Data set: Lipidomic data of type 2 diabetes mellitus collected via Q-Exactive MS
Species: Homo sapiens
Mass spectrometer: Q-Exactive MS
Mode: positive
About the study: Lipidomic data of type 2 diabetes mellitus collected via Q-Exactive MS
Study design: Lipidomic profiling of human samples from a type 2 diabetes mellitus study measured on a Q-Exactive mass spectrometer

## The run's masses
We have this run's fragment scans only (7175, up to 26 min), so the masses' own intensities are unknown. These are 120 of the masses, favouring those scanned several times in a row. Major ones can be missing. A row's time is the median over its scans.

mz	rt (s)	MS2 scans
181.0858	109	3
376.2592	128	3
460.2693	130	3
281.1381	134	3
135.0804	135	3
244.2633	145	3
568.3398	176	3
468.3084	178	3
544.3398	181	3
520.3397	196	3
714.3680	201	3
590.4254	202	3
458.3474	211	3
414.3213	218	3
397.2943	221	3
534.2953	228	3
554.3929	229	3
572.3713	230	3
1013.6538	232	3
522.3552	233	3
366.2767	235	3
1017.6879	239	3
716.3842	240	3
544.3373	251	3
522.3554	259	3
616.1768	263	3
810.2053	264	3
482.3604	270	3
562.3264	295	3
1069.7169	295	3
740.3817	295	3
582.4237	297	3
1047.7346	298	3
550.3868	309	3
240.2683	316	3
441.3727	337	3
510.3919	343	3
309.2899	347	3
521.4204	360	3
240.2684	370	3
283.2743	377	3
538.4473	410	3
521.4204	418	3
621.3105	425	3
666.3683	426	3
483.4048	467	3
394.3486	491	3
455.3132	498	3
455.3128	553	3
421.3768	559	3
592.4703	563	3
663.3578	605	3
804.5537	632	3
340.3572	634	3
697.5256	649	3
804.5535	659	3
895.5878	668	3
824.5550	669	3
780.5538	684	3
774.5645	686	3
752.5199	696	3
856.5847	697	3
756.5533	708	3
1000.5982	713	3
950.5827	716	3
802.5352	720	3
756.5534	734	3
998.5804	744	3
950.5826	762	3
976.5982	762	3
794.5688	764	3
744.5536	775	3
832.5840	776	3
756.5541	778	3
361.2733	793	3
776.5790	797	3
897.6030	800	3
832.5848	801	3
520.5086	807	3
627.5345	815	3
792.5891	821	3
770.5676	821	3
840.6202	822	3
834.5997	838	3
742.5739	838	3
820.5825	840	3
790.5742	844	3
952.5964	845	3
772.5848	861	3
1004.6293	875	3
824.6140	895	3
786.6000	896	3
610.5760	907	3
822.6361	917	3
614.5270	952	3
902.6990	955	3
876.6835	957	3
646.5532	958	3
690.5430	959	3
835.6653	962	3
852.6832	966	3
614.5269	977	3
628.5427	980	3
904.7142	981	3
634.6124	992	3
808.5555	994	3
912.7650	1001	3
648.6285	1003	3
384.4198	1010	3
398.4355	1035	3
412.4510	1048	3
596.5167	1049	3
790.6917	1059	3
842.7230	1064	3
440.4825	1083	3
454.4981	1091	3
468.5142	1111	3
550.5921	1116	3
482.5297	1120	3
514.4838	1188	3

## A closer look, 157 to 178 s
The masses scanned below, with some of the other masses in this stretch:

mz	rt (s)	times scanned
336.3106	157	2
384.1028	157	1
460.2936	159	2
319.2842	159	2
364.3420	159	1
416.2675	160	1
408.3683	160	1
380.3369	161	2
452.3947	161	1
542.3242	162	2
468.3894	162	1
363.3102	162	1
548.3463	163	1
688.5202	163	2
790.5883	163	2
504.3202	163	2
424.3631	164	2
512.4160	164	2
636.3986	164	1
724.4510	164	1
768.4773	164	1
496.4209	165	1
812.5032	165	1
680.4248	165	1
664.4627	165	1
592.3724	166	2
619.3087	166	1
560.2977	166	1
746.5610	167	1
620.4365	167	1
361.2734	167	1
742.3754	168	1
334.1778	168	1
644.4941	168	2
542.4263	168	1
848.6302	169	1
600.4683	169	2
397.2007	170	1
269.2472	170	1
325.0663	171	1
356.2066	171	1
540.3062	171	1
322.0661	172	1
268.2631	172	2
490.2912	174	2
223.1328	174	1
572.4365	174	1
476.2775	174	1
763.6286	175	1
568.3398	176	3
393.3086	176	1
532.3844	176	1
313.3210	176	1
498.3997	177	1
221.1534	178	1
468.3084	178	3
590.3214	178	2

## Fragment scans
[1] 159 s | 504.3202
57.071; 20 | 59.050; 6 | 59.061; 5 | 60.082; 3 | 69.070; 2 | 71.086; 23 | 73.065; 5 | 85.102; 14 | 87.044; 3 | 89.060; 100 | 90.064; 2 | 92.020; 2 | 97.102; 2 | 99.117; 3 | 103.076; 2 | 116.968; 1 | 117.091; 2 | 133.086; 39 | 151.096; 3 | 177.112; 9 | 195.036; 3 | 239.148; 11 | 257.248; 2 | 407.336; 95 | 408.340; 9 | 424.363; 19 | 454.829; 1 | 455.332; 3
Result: Likely C12-alkyl-5-ethoxy-sulfate, CCCCCCCCCCCCOCCOCCOCCOCCOCCOS(=O)(=O)O or a close isomer (C22H46O9S, [M+NH4]+). (p = 0.72). Class: Organic sulfuric acids and derivatives.
Peak assignments:
  57.071 C4H9+
  59.050 C3H7O+
  71.086 C5H11+
  73.065 C4H9O+
  85.102 C6H13+
  89.060 C4H9O2+
  133.086 C6H13O3+
  177.112 C8H17O4+
  239.148 C14H23OS+

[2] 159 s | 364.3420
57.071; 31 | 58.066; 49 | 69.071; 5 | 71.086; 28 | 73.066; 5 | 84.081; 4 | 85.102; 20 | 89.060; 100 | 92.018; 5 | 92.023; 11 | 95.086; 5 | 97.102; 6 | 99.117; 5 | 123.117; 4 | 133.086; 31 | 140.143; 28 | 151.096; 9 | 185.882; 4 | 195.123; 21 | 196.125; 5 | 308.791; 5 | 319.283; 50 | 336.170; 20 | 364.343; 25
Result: Tentative composition C20H46NO4+. (p = 0.71).
Peak assignments:
  57.071 C4H9+
  69.071 C5H9+
  71.086 C5H11+
  73.066 C4H9O+
  85.102 C6H13+
  95.086 C7H11+
  97.102 C7H13+
  99.117 C7H15+
  123.117 C9H15+
  151.096 C6H15O4+
  364.343 C20H46NO4+ (precursor)

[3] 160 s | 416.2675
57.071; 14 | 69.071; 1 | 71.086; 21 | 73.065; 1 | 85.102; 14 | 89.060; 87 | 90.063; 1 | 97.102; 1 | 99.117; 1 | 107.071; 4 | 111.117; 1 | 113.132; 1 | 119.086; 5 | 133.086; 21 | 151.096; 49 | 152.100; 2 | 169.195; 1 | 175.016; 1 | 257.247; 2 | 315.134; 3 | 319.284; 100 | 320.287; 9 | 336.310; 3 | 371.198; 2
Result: Composition C18H42NO7S+; not identified further. (p = 0.99). Class: Organic sulfuric acids and derivatives.
Peak assignments:
  57.071 C4H9+
  71.086 C5H11+
  85.102 C6H13+
  89.060 C4H9O2+
  119.086 C9H11+
  133.086 C6H13O3+
  151.096 C6H15O4+

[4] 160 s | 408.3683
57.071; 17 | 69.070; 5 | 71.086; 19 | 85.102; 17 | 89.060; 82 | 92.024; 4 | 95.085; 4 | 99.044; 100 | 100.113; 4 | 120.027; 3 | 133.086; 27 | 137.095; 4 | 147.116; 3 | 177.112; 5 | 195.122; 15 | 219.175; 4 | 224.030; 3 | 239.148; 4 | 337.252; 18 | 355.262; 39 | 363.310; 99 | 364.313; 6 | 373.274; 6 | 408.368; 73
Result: Tentatively 2-[2-[2-(2-tetradecoxyethoxy)ethoxy]ethoxy]ethanol, CCCCCCCCCCCCCCOCCOCCOCCOCCO or a related isomer (C22H46O5, [M+NH4]+). (p = 0.65). Class: Organooxygen compounds.
Peak assignments:
  57.071 C4H9+
  69.070 C5H9+
  71.086 C5H11+
  85.102 C6H13+
  99.044 C5H7O2+
  195.122 C8H19O5+
  408.368 C22H50NO5+ (precursor)

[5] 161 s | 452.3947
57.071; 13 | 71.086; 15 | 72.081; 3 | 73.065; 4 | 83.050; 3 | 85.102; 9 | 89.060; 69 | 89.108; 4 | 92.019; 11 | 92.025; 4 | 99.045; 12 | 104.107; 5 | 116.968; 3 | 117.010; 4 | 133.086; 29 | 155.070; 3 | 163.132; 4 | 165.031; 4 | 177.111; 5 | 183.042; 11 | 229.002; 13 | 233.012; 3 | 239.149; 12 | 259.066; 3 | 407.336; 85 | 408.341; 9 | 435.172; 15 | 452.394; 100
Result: Composition C24H54NO6+; not identified further. (p = 0.98). Class: Organooxygen compounds.
Peak assignments:
  57.071 C4H9+
  71.086 C5H11+
  73.065 C4H9O+
  85.102 C6H13+
  99.045 C5H7O2+
  155.070 C8H11O3+
  163.132 C8H19O3+
  239.149 C10H23O6+
  452.394 C24H54NO6+ (precursor)

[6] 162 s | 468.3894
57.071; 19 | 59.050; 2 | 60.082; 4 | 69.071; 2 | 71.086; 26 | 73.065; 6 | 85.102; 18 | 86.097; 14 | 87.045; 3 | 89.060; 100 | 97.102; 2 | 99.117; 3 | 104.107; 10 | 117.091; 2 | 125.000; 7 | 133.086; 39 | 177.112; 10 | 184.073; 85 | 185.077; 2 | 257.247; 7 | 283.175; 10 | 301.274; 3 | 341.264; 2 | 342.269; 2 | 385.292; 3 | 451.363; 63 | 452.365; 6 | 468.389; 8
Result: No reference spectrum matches. Formula: undetermined. Low-mass fragments fit 133.086 C6H13O3+, 104.107 C5H14NO+, 89.060 C4H9O2+, 86.097 C5H12N+, 85.102 C6H13+, 73.065 C4H9O+, 71.086 C5H11+.

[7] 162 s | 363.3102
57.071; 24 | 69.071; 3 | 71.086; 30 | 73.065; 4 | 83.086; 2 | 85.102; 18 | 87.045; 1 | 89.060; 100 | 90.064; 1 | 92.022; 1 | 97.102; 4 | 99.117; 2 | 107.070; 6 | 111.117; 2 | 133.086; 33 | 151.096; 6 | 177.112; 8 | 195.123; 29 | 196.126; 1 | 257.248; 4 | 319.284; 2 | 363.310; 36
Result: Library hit: 3,6,9,12-Tetraoxatetracosan-1-ol; C20H42O5; [M+H]+; C(CCCC)CCCCCCCOCCOCCOCCOCCO. Branching and double-bond position are not determined by this spectrum.
Peak assignments:
  57.071 C4H9+
  69.071 C5H9+
  71.086 C5H11+
  73.065 C4H9O+
  83.086 C6H11+
  85.102 C6H13+
  87.045 C4H7O2+
  97.102 C7H13+
  99.117 C7H15+
  107.070 C4H11O3+
  111.117 C8H15+
  151.096 C6H15O4+
  195.123 C8H19O5+
  257.248 C16H33O2+
  363.310 C20H43O5+ (precursor)

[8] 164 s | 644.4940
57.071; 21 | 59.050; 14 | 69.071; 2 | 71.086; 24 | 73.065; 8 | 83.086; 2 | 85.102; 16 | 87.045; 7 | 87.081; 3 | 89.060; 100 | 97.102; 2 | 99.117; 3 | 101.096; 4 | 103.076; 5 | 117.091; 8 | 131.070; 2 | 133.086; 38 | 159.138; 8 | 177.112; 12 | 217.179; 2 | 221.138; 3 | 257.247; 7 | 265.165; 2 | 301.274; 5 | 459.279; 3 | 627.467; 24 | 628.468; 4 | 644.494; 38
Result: Tentatively CCCCCCCCCCCCOCCOCCOCCOCCOCCOCCOCCOCCOCCOCCO or a related isomer (C32H66O11, [M+NH4]+). (p = 0.52). Class: Organooxygen compounds.
Candidates for C32H66O11 [M+NH4]+, with the chance of each:
  0.32 CCCCCCCCCCCCOCCOCCOCCOCCOCCOCCOCCOCCOCCOCCO
  0.68 none of these
Peak assignments:
  57.071 C4H9+
  59.050 C3H7O+
  71.086 C5H11+
  73.065 C4H9O+
  85.102 C6H13+
  87.045 C4H7O2+
  89.060 C4H9O2+
  103.076 C5H11O2+
  117.091 C6H13O2+
  133.086 C6H13O3+
  159.138 C9H19O2+
  177.112 C8H17O4+
  257.247 C16H33O2+
  301.274 C18H37O3+
  644.494 C32H70NO11+ (precursor)

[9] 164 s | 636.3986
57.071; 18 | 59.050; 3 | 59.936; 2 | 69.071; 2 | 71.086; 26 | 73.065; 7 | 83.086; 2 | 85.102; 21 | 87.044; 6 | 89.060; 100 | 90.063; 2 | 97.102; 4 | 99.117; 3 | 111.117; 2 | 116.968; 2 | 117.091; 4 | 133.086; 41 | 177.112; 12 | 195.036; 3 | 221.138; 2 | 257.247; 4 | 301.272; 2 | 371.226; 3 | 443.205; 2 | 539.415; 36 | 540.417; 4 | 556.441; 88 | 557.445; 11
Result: Tentatively CCCCCCCCCCCCOCCOCCOCCOCCOCCOCCOCCOCCOS(=O)(=O)O or a related isomer (C28H58O12S, [M+NH4]+). (p = 0.70). Class: Organic sulfuric acids and derivatives.
Peak assignments:
  57.071 C4H9+
  71.086 C5H11+
  73.065 C4H9O+
  85.102 C6H13+
  87.044 C4H7O2+
  89.060 C4H9O2+
  97.102 C7H13+
  117.091 C6H13O2+
  133.086 C6H13O3+
  177.112 C8H17O4+

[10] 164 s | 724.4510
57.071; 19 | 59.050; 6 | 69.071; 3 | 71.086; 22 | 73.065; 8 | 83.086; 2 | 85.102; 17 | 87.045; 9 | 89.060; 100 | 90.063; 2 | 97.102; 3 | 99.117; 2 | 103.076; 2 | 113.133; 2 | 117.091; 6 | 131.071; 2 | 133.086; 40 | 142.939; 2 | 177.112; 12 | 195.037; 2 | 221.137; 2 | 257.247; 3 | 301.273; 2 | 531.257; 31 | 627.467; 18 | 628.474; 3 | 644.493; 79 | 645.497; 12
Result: Tentatively CCCCCCCCCCCCOCCOCCOCCOCCOCCOCCOCCOCCOCCOCCOS(=O)(=O)O or a related isomer (C32H66O14S, [M+NH4]+). (p = 0.63). Class: Organic sulfuric acids and derivatives.
Peak assignments:
  57.071 C4H9+
  59.050 C3H7O+
  71.086 C5H11+
  73.065 C4H9O+
  85.102 C6H13+
  87.045 C4H7O2+
  89.060 C4H9O2+
  117.091 C6H13O2+
  133.086 C6H13O3+
  177.112 C8H17O4+

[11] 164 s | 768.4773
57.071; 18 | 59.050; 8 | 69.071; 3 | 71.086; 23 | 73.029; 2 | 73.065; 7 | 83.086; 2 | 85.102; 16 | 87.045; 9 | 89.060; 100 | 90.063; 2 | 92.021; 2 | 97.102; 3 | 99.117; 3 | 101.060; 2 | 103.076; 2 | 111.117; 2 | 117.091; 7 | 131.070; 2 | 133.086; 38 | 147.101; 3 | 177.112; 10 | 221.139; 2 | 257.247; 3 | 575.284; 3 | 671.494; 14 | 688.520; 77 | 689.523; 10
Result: Likely formula C34H70O15S ([M+NH4]+, ion C34H74NO15S+). (p = 0.76).
Candidates for C34H70O15S [M+NH4]+, with the chance of each:
  0.47 CCCCCCCCCCCCOCCOCCOCCOCCOCCOCCOCCOCCOCCOCCOCCOS(=O)(=O)O
  0.53 none of these
Peak assignments:
  57.071 C4H9+
  59.050 C3H7O+
  71.086 C5H11+
  73.065 C4H9O+
  85.102 C6H13+
  87.045 C4H7O2+
  89.060 C4H9O2+
  117.091 C6H13O2+
  133.086 C6H13O3+
  177.112 C8H17O4+
  671.494 C34H71O12+ (loss of H3NO3S)

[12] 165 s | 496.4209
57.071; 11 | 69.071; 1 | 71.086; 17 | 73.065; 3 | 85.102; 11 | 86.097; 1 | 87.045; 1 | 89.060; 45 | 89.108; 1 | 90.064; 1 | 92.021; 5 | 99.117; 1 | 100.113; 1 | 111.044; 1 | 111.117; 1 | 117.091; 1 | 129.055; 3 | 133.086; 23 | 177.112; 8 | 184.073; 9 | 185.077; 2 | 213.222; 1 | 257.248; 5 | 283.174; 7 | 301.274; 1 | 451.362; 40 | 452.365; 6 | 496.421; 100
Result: Tentatively 3,6,9,12,15,18-Hexaoxadotriacontan-1-ol, CCCCCCCCCCCCCCOCCOCCOCCOCCOCCOCCO or a related isomer (C26H54O7, [M+NH4]+). (p = 0.56). Class: Organooxygen compounds.
Peak assignments:
  57.071 C4H9+
  71.086 C5H11+
  73.065 C4H9O+
  85.102 C6H13+
  129.055 C6H9O3+
  257.248 C16H33O2+
  496.421 C26H58NO7+ (precursor)

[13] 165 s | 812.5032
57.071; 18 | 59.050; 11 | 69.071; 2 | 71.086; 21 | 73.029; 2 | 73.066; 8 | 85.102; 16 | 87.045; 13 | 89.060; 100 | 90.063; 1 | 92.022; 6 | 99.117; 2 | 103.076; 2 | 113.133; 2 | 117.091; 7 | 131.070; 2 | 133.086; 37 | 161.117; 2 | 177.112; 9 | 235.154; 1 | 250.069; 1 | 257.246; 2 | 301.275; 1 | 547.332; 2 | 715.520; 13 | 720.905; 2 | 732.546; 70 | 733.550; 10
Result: Tentative composition C36H78NO16S+. (p = 0.59).
Candidates for C36H74O16S [M+NH4]+, with the chance of each:
  0.53 CCCCCCCCCCCCOCCOCCOCCOCCOCCOCCOCCOCCOCCOCCOCCOCCOS(=O)(=O)O
  0.47 none of these
Peak assignments:
  57.071 C4H9+
  59.050 C3H7O+
  71.086 C5H11+
  73.066 C4H9O+
  85.102 C6H13+
  87.045 C4H7O2+
  89.060 C4H9O2+
  117.091 C6H13O2+
  133.086 C6H13O3+
  177.112 C8H17O4+
  715.520 C36H75O13+ (loss of H3NO3S)

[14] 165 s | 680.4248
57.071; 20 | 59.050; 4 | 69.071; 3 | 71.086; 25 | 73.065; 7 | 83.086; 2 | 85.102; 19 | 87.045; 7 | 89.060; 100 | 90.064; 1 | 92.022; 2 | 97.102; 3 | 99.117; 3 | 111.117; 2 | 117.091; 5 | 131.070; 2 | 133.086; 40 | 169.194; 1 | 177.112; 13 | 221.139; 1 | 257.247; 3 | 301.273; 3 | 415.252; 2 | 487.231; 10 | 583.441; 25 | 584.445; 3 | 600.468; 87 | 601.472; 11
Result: Tentatively CCCCCCCCCCCCOCCOCCOCCOCCOCCOCCOCCOCCOCCOS(=O)(=O)O or a related isomer (C30H62O13S, [M+NH4]+). (p = 0.50). Class: Organic sulfuric acids and derivatives.
Candidates for C30H62O13S [M+NH4]+, with the chance of each:
  0.39 CCCCCCCCCCCCOCCOCCOCCOCCOCCOCCOCCOCCOCCOS(=O)(=O)O
  0.61 none of these
Peak assignments:
  57.071 C4H9+
  59.050 C3H7O+
  71.086 C5H11+
  73.065 C4H9O+
  85.102 C6H13+
  87.045 C4H7O2+
  89.060 C4H9O2+
  117.091 C6H13O2+
  133.086 C6H13O3+
  177.112 C8H17O4+
  583.441 C30H63O10+ (loss of H3NO3S)

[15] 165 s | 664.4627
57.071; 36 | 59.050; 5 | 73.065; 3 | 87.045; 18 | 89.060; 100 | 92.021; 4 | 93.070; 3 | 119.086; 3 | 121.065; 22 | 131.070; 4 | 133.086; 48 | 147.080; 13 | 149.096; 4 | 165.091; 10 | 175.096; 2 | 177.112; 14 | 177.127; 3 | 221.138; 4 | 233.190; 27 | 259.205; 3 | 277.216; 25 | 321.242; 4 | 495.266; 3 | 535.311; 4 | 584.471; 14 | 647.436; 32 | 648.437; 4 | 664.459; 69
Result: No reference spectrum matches. Formula: undetermined. Low-mass fragments fit 133.086 C6H13O3+, 121.065 C8H9O+, 89.060 C4H9O2+, 87.045 C4H7O2+.

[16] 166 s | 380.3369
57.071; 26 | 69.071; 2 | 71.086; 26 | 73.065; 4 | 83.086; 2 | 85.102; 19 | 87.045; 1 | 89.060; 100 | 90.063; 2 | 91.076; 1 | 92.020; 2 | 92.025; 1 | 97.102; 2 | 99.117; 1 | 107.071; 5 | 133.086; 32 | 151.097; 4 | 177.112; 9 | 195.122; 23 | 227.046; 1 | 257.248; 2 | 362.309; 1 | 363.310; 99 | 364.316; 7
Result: Appears at about the same time as scan 7, and the two masses fit one molecule, C20H42O5, as [M+H]+ there and [M+NH4]+ here. Tentatively 3,6,9,12-Tetraoxatetracosan-1-ol, CCCCCCCCCCCCOCCOCCOCCOCCO or a related isomer (C20H42O5, [M+NH4]+). (p = 0.51). Class: Organooxygen compounds.
Peak assignments:
  57.071 C4H9+
  71.086 C5H11+
  85.102 C6H13+
  107.071 C4H11O3+
  195.122 C8H19O5+

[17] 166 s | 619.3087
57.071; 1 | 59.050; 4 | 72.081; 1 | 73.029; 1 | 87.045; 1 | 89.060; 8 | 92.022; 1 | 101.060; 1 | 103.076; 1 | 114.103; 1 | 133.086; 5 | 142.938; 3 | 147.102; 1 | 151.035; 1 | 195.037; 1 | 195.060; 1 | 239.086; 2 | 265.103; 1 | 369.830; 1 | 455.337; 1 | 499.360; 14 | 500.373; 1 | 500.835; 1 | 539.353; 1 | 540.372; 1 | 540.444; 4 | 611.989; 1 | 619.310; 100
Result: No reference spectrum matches. Formula: undetermined. Low-mass fragments fit 133.086 C6H13O3+, 103.076 C5H11O2+, 101.060 C5H9O2+, 89.060 C4H9O2+, 72.081 C4H10N+.

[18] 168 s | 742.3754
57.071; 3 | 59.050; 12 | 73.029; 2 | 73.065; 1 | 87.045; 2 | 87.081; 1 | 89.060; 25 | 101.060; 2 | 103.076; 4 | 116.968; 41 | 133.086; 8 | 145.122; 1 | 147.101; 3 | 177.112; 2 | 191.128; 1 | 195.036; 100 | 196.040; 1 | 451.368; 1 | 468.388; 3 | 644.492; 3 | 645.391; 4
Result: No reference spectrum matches. Formula: undetermined. Low-mass fragments fit 133.086 C6H13O3+, 89.060 C4H9O2+.

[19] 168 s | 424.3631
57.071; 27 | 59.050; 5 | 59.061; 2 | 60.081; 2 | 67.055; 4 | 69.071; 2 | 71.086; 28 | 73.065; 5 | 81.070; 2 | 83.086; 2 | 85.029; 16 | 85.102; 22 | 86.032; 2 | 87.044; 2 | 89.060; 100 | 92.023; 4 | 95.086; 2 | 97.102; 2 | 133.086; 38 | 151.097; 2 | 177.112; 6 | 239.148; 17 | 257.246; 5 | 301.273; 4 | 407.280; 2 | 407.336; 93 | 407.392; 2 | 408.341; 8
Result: Likely Laureth-5, CCCCCCCCCCCCOCCOCCOCCOCCOCCO or a close isomer (C22H46O6, [M+NH4]+). (p = 0.86). Class: Organooxygen compounds.
Candidates for C22H46O6 [M+NH4]+, with the chance of each:
  0.37 Laureth-5, CCCCCCCCCCCCOCCOCCOCCOCCOCCO
  0.63 none of these
Peak assignments:
  57.071 C4H9+
  59.050 C3H7O+
  71.086 C5H11+
  73.065 C4H9O+
  85.029 C4H5O2+
  85.102 C6H13+

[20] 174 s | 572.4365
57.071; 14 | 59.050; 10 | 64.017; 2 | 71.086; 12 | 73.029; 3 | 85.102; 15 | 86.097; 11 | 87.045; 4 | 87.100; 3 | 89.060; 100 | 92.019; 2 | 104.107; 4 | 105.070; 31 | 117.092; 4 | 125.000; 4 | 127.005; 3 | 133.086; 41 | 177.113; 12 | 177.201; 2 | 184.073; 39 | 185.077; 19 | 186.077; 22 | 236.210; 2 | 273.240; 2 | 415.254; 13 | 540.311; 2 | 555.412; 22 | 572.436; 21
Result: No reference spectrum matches. Formula: undetermined. Mass differences fit NH3 to 555.412. Low-mass fragments fit 133.086 C6H13O3+, 105.070 C8H9+, 89.060 C4H9O2+, 86.097 C5H12N+, 85.102 C6H13+, 71.086 C5H11+.

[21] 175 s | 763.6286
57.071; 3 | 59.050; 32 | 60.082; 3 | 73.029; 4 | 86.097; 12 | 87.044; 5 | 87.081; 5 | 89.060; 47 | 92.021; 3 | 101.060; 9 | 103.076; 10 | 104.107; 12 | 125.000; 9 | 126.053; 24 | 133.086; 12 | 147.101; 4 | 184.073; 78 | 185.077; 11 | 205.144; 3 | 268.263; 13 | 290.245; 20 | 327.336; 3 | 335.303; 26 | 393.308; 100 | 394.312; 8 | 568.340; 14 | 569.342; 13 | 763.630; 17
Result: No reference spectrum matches. Formula: undetermined. Low-mass fragments fit 133.086 C6H13O3+, 104.107 C5H14NO+, 103.076 C5H11O2+, 101.060 C5H9O2+, 89.060 C4H9O2+, 86.097 C5H12N+.

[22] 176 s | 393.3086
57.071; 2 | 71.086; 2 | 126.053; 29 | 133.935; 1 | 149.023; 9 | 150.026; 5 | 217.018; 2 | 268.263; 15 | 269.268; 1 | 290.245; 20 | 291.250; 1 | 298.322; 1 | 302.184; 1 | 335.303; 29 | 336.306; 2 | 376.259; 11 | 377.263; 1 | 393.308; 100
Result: Likely Myristamidopropyl betaine, CCCCCCCCCCCCCC(=O)NCCC[N+](C)(C)CC(=O)[O-] or a close isomer (C21H42N2O3, [M+Na]+).

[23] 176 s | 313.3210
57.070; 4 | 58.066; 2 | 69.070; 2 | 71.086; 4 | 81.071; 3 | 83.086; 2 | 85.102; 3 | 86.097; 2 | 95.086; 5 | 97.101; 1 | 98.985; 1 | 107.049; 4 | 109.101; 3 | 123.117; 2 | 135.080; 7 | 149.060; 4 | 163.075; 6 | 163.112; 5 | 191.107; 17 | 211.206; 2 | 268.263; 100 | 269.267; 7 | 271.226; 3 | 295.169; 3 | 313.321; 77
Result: Composition C19H41N2O+; not identified further.

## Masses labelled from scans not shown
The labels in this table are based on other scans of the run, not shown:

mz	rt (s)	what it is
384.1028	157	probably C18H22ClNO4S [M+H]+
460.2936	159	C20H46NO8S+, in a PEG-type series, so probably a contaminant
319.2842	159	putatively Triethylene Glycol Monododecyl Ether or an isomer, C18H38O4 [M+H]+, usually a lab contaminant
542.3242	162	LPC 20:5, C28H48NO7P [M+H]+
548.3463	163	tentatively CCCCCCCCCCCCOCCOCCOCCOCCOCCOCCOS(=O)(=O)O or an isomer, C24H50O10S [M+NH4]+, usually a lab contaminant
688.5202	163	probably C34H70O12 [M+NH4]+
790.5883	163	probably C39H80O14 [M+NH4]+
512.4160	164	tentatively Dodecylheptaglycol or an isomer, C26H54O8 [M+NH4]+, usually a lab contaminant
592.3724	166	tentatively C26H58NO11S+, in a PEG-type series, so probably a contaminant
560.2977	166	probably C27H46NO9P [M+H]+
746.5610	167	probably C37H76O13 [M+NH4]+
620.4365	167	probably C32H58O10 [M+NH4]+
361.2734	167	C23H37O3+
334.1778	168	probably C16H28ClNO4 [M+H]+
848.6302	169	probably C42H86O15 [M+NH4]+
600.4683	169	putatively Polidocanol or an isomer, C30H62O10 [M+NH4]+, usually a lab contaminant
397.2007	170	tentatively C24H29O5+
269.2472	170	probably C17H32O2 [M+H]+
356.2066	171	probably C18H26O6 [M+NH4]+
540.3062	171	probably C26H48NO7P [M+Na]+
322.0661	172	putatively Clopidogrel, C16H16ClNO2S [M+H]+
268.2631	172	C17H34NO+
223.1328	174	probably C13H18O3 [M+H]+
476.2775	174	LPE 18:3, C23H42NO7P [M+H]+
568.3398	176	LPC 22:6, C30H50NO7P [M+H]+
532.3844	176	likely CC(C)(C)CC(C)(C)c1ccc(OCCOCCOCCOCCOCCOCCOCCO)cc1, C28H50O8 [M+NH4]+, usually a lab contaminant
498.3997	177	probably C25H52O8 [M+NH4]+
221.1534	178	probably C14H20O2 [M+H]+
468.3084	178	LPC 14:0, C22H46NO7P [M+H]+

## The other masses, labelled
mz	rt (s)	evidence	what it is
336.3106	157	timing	probably [M+NH4]+ of the molecule that gives 319.2842 (putatively Triethylene Glycol Monododecyl Ether or an isomer), usually a lab contaminant
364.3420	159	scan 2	tentatively C20H46NO4+
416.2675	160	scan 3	C18H42NO7S+, in a PEG-type series, so probably a contaminant
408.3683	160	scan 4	tentatively 2-[2-[2-(2-tetradecoxyethoxy)ethoxy]ethoxy]ethanol or an isomer, C22H46O5 [M+NH4]+, usually a lab contaminant
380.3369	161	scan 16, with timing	probably [M+NH4]+ of the molecule that gives 363.3102 (putatively 3,6,9,12-Tetraoxatetracosan-1-ol or an isomer), usually a lab contaminant
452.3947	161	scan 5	C24H54NO6+
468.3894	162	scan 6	unknown
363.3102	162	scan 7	putatively 3,6,9,12-Tetraoxatetracosan-1-ol or an isomer, C20H42O5 [M+H]+, usually a lab contaminant
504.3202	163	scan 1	likely C12-alkyl-5-ethoxy-sulfate or an isomer, C22H46O9S [M+NH4]+, usually a lab contaminant
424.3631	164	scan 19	likely Laureth-5 or an isomer, C22H46O6 [M+NH4]+, usually a lab contaminant
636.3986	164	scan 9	tentatively CCCCCCCCCCCCOCCOCCOCCOCCOCCOCCOCCOCCOS(=O)(=O)O or an isomer, C28H58O12S [M+NH4]+, usually a lab contaminant
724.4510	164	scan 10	tentatively CCCCCCCCCCCCOCCOCCOCCOCCOCCOCCOCCOCCOCCOCCOS(=O)(=O)O or an isomer, C32H66O14S [M+NH4]+, usually a lab contaminant
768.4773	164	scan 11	probably C34H70O15S [M+NH4]+
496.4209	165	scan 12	tentatively 3,6,9,12,15,18-Hexaoxadotriacontan-1-ol or an isomer, C26H54O7 [M+NH4]+, usually a lab contaminant
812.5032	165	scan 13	tentatively C36H78NO16S+
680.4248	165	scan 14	tentatively CCCCCCCCCCCCOCCOCCOCCOCCOCCOCCOCCOCCOCCOS(=O)(=O)O or an isomer, C30H62O13S [M+NH4]+, usually a lab contaminant
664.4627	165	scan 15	unknown
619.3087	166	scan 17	unknown
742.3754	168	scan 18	unknown
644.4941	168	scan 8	tentatively CCCCCCCCCCCCOCCOCCOCCOCCOCCOCCOCCOCCOCCOCCO or an isomer, C32H66O11 [M+NH4]+, usually a lab contaminant
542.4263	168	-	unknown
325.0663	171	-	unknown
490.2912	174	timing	probably [M+Na]+ of the molecule that gives 468.3084 (LPC 14:0)
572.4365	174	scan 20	unknown
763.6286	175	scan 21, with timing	probably [2M+Na]+ of the molecule that gives 393.3086 (likely Myristamidopropyl betaine or an isomer), usually a lab contaminant
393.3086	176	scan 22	likely Myristamidopropyl betaine or an isomer, C21H42N2O3 [M+Na]+, usually a lab contaminant
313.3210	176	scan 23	probably C19H41N2O+
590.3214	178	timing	probably [M+Na]+ of the molecule that gives 568.3398 (LPC 22:6)

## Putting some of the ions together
- At 159 s, 2 masses probably come from one molecule, putatively Triethylene Glycol Monododecyl Ether or an isomer (C18H38O4), usually a lab contaminant: 319.2842 [M+H]+ and 336.3106 [M+NH4]+.
- At 162 s, 2 masses probably come from one molecule, putatively 3,6,9,12-Tetraoxatetracosan-1-ol or an isomer (C20H42O5), usually a lab contaminant: 363.3102 [M+H]+ and 380.3369 [M+NH4]+.
- At 176 s, 2 masses probably come from one molecule, LPC 22:6 (C30H50NO7P): 568.3398 [M+H]+ and 590.3214 [M+Na]+.
- At 176 s, 2 masses probably come from one molecule, likely Myristamidopropyl betaine or an isomer (C21H42N2O3), usually a lab contaminant: 393.3086 [M+Na]+ and 763.6286 [2M+Na]+.
- At 178 s, 2 masses probably come from one molecule, LPC 14:0 (C22H46NO7P): 468.3084 [M+H]+ and 490.2912 [M+Na]+.